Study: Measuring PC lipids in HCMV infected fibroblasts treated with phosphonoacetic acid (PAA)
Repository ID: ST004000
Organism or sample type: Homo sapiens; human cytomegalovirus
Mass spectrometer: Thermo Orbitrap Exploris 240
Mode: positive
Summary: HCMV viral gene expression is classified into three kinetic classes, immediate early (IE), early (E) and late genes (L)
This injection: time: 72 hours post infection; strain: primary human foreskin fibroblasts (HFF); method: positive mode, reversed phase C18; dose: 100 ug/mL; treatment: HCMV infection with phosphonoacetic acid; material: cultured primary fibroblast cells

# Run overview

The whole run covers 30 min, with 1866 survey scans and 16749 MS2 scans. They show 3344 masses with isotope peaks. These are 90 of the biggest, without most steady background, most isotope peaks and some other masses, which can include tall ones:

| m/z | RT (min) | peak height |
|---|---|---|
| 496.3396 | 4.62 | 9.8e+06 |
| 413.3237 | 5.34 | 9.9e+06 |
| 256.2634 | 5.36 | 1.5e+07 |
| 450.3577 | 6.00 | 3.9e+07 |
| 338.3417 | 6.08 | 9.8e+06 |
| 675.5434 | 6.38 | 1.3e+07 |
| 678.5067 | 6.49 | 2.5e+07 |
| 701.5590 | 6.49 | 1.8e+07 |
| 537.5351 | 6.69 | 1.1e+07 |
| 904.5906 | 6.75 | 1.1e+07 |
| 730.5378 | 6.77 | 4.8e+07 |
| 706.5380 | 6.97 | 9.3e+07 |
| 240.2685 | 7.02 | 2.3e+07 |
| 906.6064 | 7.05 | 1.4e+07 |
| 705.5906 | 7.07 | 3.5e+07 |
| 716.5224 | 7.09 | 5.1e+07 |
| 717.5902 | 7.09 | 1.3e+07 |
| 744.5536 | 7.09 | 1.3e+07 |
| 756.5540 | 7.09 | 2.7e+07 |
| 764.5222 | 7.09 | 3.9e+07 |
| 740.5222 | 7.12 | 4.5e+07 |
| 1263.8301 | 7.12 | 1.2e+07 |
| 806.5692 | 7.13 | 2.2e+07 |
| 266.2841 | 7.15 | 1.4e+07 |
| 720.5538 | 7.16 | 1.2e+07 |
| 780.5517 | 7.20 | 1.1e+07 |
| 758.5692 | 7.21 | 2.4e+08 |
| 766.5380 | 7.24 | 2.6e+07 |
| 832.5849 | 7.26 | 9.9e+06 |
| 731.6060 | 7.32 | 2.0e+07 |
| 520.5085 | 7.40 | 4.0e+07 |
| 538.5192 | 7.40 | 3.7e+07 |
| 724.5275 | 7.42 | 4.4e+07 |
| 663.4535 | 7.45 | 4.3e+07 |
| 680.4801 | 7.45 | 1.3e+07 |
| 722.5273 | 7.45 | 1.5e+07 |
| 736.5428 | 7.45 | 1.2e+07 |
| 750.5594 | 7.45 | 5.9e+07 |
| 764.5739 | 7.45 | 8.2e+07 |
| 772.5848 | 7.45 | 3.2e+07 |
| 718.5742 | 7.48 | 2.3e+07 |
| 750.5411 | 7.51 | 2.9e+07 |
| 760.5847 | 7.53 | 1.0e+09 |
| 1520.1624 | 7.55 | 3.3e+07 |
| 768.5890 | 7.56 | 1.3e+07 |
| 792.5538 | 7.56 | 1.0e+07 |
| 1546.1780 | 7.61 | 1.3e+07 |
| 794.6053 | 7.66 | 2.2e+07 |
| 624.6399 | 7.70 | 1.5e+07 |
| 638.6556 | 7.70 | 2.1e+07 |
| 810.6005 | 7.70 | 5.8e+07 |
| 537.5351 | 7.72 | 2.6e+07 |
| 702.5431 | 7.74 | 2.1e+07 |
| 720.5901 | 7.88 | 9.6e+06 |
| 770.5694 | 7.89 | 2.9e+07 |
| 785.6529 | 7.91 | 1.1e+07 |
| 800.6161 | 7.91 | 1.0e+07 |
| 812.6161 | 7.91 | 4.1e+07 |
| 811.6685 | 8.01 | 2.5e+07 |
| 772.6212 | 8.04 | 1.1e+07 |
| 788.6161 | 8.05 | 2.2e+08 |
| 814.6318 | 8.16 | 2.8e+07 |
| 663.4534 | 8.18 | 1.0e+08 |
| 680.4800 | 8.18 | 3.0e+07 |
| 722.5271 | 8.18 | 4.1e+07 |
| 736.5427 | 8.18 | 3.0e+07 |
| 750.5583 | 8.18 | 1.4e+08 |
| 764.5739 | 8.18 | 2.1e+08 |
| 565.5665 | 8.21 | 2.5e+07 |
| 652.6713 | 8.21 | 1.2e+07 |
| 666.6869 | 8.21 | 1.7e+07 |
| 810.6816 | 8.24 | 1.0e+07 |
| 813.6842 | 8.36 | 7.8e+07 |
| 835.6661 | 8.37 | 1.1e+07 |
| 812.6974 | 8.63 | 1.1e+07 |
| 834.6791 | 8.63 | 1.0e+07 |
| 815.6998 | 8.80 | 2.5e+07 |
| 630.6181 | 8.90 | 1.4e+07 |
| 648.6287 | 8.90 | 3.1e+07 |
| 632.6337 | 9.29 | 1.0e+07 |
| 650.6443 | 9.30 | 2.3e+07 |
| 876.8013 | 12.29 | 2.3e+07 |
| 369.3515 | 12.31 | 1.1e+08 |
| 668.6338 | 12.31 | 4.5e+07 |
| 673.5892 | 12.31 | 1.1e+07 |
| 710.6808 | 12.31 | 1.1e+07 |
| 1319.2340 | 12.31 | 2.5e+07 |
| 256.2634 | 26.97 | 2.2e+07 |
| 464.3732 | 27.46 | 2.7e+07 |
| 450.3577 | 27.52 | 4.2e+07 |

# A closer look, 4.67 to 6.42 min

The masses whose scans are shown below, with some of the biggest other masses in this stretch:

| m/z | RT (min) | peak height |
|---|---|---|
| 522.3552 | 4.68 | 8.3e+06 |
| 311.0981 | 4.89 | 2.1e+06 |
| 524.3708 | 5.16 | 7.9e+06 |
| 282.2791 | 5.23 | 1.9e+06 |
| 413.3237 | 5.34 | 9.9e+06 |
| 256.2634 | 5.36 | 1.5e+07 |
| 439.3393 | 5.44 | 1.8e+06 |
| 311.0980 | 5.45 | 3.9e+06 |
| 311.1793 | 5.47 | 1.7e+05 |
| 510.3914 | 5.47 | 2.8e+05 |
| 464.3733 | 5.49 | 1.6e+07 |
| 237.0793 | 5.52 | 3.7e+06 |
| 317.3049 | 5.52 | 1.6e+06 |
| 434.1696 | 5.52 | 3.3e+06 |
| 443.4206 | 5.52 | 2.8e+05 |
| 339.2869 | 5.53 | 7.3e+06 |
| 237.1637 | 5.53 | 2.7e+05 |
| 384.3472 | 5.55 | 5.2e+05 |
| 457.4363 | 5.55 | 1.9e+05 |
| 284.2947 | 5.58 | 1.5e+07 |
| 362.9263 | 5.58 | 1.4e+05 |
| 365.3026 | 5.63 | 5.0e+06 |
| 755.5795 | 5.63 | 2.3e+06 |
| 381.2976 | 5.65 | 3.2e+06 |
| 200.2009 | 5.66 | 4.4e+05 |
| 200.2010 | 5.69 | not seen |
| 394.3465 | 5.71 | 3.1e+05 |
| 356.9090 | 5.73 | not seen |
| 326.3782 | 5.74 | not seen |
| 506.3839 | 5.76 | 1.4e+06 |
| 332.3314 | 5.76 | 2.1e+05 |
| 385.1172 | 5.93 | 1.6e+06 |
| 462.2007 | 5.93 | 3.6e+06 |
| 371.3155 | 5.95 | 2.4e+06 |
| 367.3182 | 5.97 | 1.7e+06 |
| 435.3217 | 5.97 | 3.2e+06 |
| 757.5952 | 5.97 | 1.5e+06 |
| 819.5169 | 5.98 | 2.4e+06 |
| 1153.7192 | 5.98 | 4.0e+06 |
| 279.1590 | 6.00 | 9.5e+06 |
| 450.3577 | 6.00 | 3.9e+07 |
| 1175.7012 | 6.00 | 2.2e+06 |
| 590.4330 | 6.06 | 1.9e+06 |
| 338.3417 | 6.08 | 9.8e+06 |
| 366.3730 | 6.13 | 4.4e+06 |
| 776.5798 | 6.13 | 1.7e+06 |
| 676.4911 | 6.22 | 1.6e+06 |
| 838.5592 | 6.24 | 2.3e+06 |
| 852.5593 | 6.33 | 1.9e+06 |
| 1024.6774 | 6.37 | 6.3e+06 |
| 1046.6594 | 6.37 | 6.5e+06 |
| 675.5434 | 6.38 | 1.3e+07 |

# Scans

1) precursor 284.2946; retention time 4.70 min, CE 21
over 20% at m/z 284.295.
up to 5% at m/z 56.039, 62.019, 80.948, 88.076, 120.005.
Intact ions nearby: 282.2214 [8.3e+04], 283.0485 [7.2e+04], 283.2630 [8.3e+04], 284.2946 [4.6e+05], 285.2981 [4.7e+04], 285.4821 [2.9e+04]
Tentative composition C18H38NO+.

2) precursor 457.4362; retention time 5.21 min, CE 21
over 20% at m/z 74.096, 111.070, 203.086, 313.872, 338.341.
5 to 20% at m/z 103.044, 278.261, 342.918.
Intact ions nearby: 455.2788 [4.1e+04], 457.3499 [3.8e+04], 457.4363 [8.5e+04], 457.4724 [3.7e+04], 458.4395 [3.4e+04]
Formula candidates: C27H57N2O3+, score 0.60. Top candidate: [M+H]+ of C27H56N2O3.

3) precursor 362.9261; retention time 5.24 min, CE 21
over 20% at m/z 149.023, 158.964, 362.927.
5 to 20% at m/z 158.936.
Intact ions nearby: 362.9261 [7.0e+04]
Likely salt cluster ion. This scan alone may not settle the call. Confidence 0.94.

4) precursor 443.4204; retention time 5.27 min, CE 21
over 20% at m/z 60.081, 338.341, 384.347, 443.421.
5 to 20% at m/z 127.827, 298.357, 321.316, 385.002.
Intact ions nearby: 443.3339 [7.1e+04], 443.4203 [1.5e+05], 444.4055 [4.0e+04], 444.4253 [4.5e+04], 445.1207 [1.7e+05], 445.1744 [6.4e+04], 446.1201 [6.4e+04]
The ion is C26H55N2O3+. Confidence 0.96.
Assigned peaks:
  60.081 C3H10N+
  338.341 C22H44NO+ (loss of C4H11NO2)
  384.347 C23H46NO3+ (loss of C3H9N)
  443.421 C26H55N2O3+ (precursor)

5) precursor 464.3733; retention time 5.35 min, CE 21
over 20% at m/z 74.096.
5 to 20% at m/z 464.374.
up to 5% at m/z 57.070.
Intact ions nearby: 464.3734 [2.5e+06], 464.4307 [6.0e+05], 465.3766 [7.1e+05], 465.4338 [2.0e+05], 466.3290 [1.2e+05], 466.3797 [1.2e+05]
Tentative composition C28H50NO4+. Confidence 0.78.
Assigned peaks:
  74.096 C4H12N+
  464.374 C28H50NO4+ (precursor)

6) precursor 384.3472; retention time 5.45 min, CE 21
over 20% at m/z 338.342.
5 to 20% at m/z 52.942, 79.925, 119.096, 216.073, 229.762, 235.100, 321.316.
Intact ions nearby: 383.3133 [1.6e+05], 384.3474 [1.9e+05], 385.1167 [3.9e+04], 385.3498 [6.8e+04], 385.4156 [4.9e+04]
The ion is C23H46NO3+. Confidence 0.96.
Assigned peaks:
  321.316 C22H41O+ (loss of CH5NO2)
  338.342 C22H44NO+ (loss of CH2O2)

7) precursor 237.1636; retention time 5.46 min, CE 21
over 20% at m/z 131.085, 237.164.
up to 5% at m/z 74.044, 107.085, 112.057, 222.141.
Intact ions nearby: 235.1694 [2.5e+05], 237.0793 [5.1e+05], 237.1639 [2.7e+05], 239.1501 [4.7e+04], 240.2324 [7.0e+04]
The ion is C18H21+. Confidence 0.99.
Assigned peaks:
  107.085 C8H11+ (loss of C10H10)
  131.085 C10H11+ (loss of C8H10)
  237.164 C18H21+ (precursor)
Chance of each structure:
  1,1-bis(3,5-dimethylphenyl)ethanol, Cc1cc(C)cc(C(C)(O)c2cc(C)cc(C)c2)c1 as [M+H-H2O]+ (0.08)
  4-[1-(3,4-dimethylphenyl)ethenyl]-1,2-dimethylbenzene, C=C(c1ccc(C)c(C)c1)c1ccc(C)c(C)c1 as [M+H]+ (0.05)
  1-[1-(3,5-dimethylphenyl)ethenyl]-3,5-dimethylbenzene, C=C(c1cc(C)cc(C)c1)c1cc(C)cc(C)c1 as [M+H]+ (0.04)
  1,1-bis(2,5-dimethylphenyl)ethanol, Cc1ccc(C)c(C(C)(O)c2cc(C)ccc2C)c1 as [M+H-H2O]+ (0.03)
  something else (0.80)

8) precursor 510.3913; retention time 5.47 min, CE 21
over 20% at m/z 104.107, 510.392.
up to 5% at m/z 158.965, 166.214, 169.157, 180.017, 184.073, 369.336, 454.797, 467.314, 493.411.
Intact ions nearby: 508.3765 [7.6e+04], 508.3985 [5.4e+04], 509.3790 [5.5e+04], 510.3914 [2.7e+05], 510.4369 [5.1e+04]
Ion C26H57NO6P+, likely [M+H]+ of C26H56NO6P; structure open. Confidence 0.94. Class: Glycerophospholipids.
Assigned peaks:
  104.107 C5H14NO+
  184.073 C5H15NO4P+
  369.336 C23H45O3+
  510.392 C26H57NO6P+ (precursor)

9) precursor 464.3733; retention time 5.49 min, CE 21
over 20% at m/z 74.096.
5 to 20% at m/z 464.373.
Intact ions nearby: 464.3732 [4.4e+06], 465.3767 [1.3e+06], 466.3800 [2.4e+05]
Tentative composition C28H50NO4+. Confidence 0.78.
Assigned peaks:
  74.096 C4H12N+
  464.373 C28H50NO4+ (precursor)

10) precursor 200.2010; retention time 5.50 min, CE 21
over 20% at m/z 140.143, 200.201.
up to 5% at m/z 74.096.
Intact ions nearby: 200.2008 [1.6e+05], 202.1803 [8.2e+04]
The ion is C12H26NO+. Confidence 1.00.
Assigned peaks:
  140.143 C9H18N+ (loss of C3H8O)
  200.201 C12H26NO+ (precursor)

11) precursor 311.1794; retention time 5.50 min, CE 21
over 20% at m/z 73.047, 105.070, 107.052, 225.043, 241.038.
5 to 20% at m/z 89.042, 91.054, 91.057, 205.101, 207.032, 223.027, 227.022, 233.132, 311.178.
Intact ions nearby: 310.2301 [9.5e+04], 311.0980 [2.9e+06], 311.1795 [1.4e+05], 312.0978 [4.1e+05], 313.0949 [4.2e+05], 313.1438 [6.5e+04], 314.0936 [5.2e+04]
Not annotated. The spectrum may be mixed.

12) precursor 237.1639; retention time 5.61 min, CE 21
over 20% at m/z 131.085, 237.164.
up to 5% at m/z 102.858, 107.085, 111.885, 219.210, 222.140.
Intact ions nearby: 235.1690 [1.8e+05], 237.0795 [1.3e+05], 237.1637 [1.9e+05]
The ion is C18H21+. Confidence 0.99.
Assigned peaks:
  107.085 C8H11+ (loss of C10H10)
  131.085 C10H11+ (loss of C8H10)
  237.164 C18H21+ (precursor)

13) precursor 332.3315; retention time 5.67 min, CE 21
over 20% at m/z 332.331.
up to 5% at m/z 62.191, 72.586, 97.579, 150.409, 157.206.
The ion is C23H42N+. This scan alone may not settle the call.

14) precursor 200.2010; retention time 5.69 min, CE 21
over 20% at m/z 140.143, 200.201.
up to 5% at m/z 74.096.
Ion C12H26NO+, likely [M+H]+ of C12H25NO; structure open. Confidence 0.93.
Assigned peaks:
  140.143 C9H18N+ (loss of C3H8O)
  200.201 C12H26NO+ (precursor)

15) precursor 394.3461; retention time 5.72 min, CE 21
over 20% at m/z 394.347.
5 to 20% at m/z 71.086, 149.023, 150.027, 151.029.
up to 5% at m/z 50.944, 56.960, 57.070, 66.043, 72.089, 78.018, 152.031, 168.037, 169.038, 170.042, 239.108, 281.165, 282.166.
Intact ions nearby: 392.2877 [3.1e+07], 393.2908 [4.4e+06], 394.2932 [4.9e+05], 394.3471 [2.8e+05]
No confident match or formula. The spectrum may be mixed.

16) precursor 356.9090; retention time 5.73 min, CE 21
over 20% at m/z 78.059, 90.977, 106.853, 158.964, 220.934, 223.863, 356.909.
Likely inorganic or metal-containing ion. Confidence 0.80.

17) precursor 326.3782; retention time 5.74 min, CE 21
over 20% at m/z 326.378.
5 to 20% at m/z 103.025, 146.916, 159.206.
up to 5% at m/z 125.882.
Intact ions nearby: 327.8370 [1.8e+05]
Tentative composition C22H48N+.

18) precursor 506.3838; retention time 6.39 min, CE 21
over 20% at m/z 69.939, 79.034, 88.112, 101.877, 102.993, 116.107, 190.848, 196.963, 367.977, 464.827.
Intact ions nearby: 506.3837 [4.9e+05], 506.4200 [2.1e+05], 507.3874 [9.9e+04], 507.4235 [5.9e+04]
The ion is C30H52NO5+. This scan alone may not settle the call. Some main peaks are unassigned, so the spectrum may be mixed.

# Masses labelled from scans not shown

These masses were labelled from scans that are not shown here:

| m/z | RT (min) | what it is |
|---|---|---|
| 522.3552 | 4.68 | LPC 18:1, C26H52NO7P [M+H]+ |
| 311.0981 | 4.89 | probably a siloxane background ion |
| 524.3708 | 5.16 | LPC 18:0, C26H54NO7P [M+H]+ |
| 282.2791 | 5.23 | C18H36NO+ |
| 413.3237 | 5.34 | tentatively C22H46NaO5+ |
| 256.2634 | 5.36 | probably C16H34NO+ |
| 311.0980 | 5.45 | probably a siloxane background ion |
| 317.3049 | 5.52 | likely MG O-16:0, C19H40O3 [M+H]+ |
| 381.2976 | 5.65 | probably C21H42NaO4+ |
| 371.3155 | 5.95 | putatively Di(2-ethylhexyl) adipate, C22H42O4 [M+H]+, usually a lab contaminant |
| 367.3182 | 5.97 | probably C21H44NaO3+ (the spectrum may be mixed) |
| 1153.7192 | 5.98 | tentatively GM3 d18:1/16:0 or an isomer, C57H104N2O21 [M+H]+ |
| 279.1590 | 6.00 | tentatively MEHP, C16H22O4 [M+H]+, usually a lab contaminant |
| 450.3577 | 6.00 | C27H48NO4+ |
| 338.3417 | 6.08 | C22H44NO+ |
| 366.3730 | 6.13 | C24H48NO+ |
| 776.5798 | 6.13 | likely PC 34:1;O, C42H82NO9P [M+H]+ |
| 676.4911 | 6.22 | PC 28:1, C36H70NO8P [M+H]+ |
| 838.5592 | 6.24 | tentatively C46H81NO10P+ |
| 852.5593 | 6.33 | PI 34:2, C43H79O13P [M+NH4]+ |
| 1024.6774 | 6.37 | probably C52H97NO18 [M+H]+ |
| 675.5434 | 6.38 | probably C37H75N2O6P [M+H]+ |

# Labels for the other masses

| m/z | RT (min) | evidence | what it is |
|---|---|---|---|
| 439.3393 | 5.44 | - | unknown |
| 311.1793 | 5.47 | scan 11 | unknown |
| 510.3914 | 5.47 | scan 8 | probably C26H56NO6P [M+H]+ |
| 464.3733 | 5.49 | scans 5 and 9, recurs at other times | tentatively C28H50NO4+ (perhaps background, or a peak's tail) |
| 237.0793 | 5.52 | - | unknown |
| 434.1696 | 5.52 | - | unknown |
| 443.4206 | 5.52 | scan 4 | C26H55N2O3+ |
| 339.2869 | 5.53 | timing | probably [M+Na]+ of the molecule that gives 317.3049 (likely MG O-16:0) |
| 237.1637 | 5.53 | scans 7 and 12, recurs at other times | C18H21+ (perhaps background, or a peak's tail) |
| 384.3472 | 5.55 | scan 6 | C23H46NO3+ |
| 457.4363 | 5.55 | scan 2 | unknown |
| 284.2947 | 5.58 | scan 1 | tentatively C18H38NO+ |
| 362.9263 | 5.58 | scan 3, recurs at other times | probably a salt cluster ion (perhaps background, or a peak's tail) |
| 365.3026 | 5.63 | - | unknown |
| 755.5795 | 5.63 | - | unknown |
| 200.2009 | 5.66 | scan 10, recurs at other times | C12H26NO+ (perhaps background, or a peak's tail) |
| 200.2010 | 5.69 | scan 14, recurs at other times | probably C12H25NO [M+H]+ (not in the survey scan, so doubtful) (perhaps background, or a peak's tail) |
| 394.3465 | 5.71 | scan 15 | unknown |
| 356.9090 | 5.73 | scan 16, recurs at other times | probably an inorganic or metal-containing ion (not in the survey scan, so doubtful) (perhaps background, or a peak's tail) |
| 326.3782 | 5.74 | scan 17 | tentatively C22H48N+ (not in the survey scan, so doubtful) |
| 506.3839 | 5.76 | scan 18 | probably C30H52NO5+ (the spectrum may be mixed) |
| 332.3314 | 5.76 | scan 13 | probably C23H42N+ |
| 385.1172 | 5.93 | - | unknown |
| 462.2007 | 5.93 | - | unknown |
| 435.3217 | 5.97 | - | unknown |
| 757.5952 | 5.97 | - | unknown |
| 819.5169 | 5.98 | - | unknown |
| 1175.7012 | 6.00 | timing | probably [M+Na]+ of the molecule that gives 1153.7192 (tentatively GM3 d18:1/16:0 or an isomer) |
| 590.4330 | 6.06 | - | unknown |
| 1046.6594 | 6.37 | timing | probably [M+Na]+ of the molecule that gives 1024.6774 (C52H97NO18) |

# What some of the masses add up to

- At 5.52 min, 2 masses probably come from one molecule, likely MG O-16:0 (C19H40O3): 317.3049 [M+H]+ and 339.2869 [M+Na]+.
- At 5.98 min, 2 masses probably come from one molecule, tentatively GM3 d18:1/16:0 or an isomer (C57H104N2O21): 1153.7192 [M+H]+ and 1175.7012 [M+Na]+.
- At 6.37 min, 2 masses probably come from one molecule, C52H97NO18: 1024.6774 [M+H]+ and 1046.6594 [M+Na]+.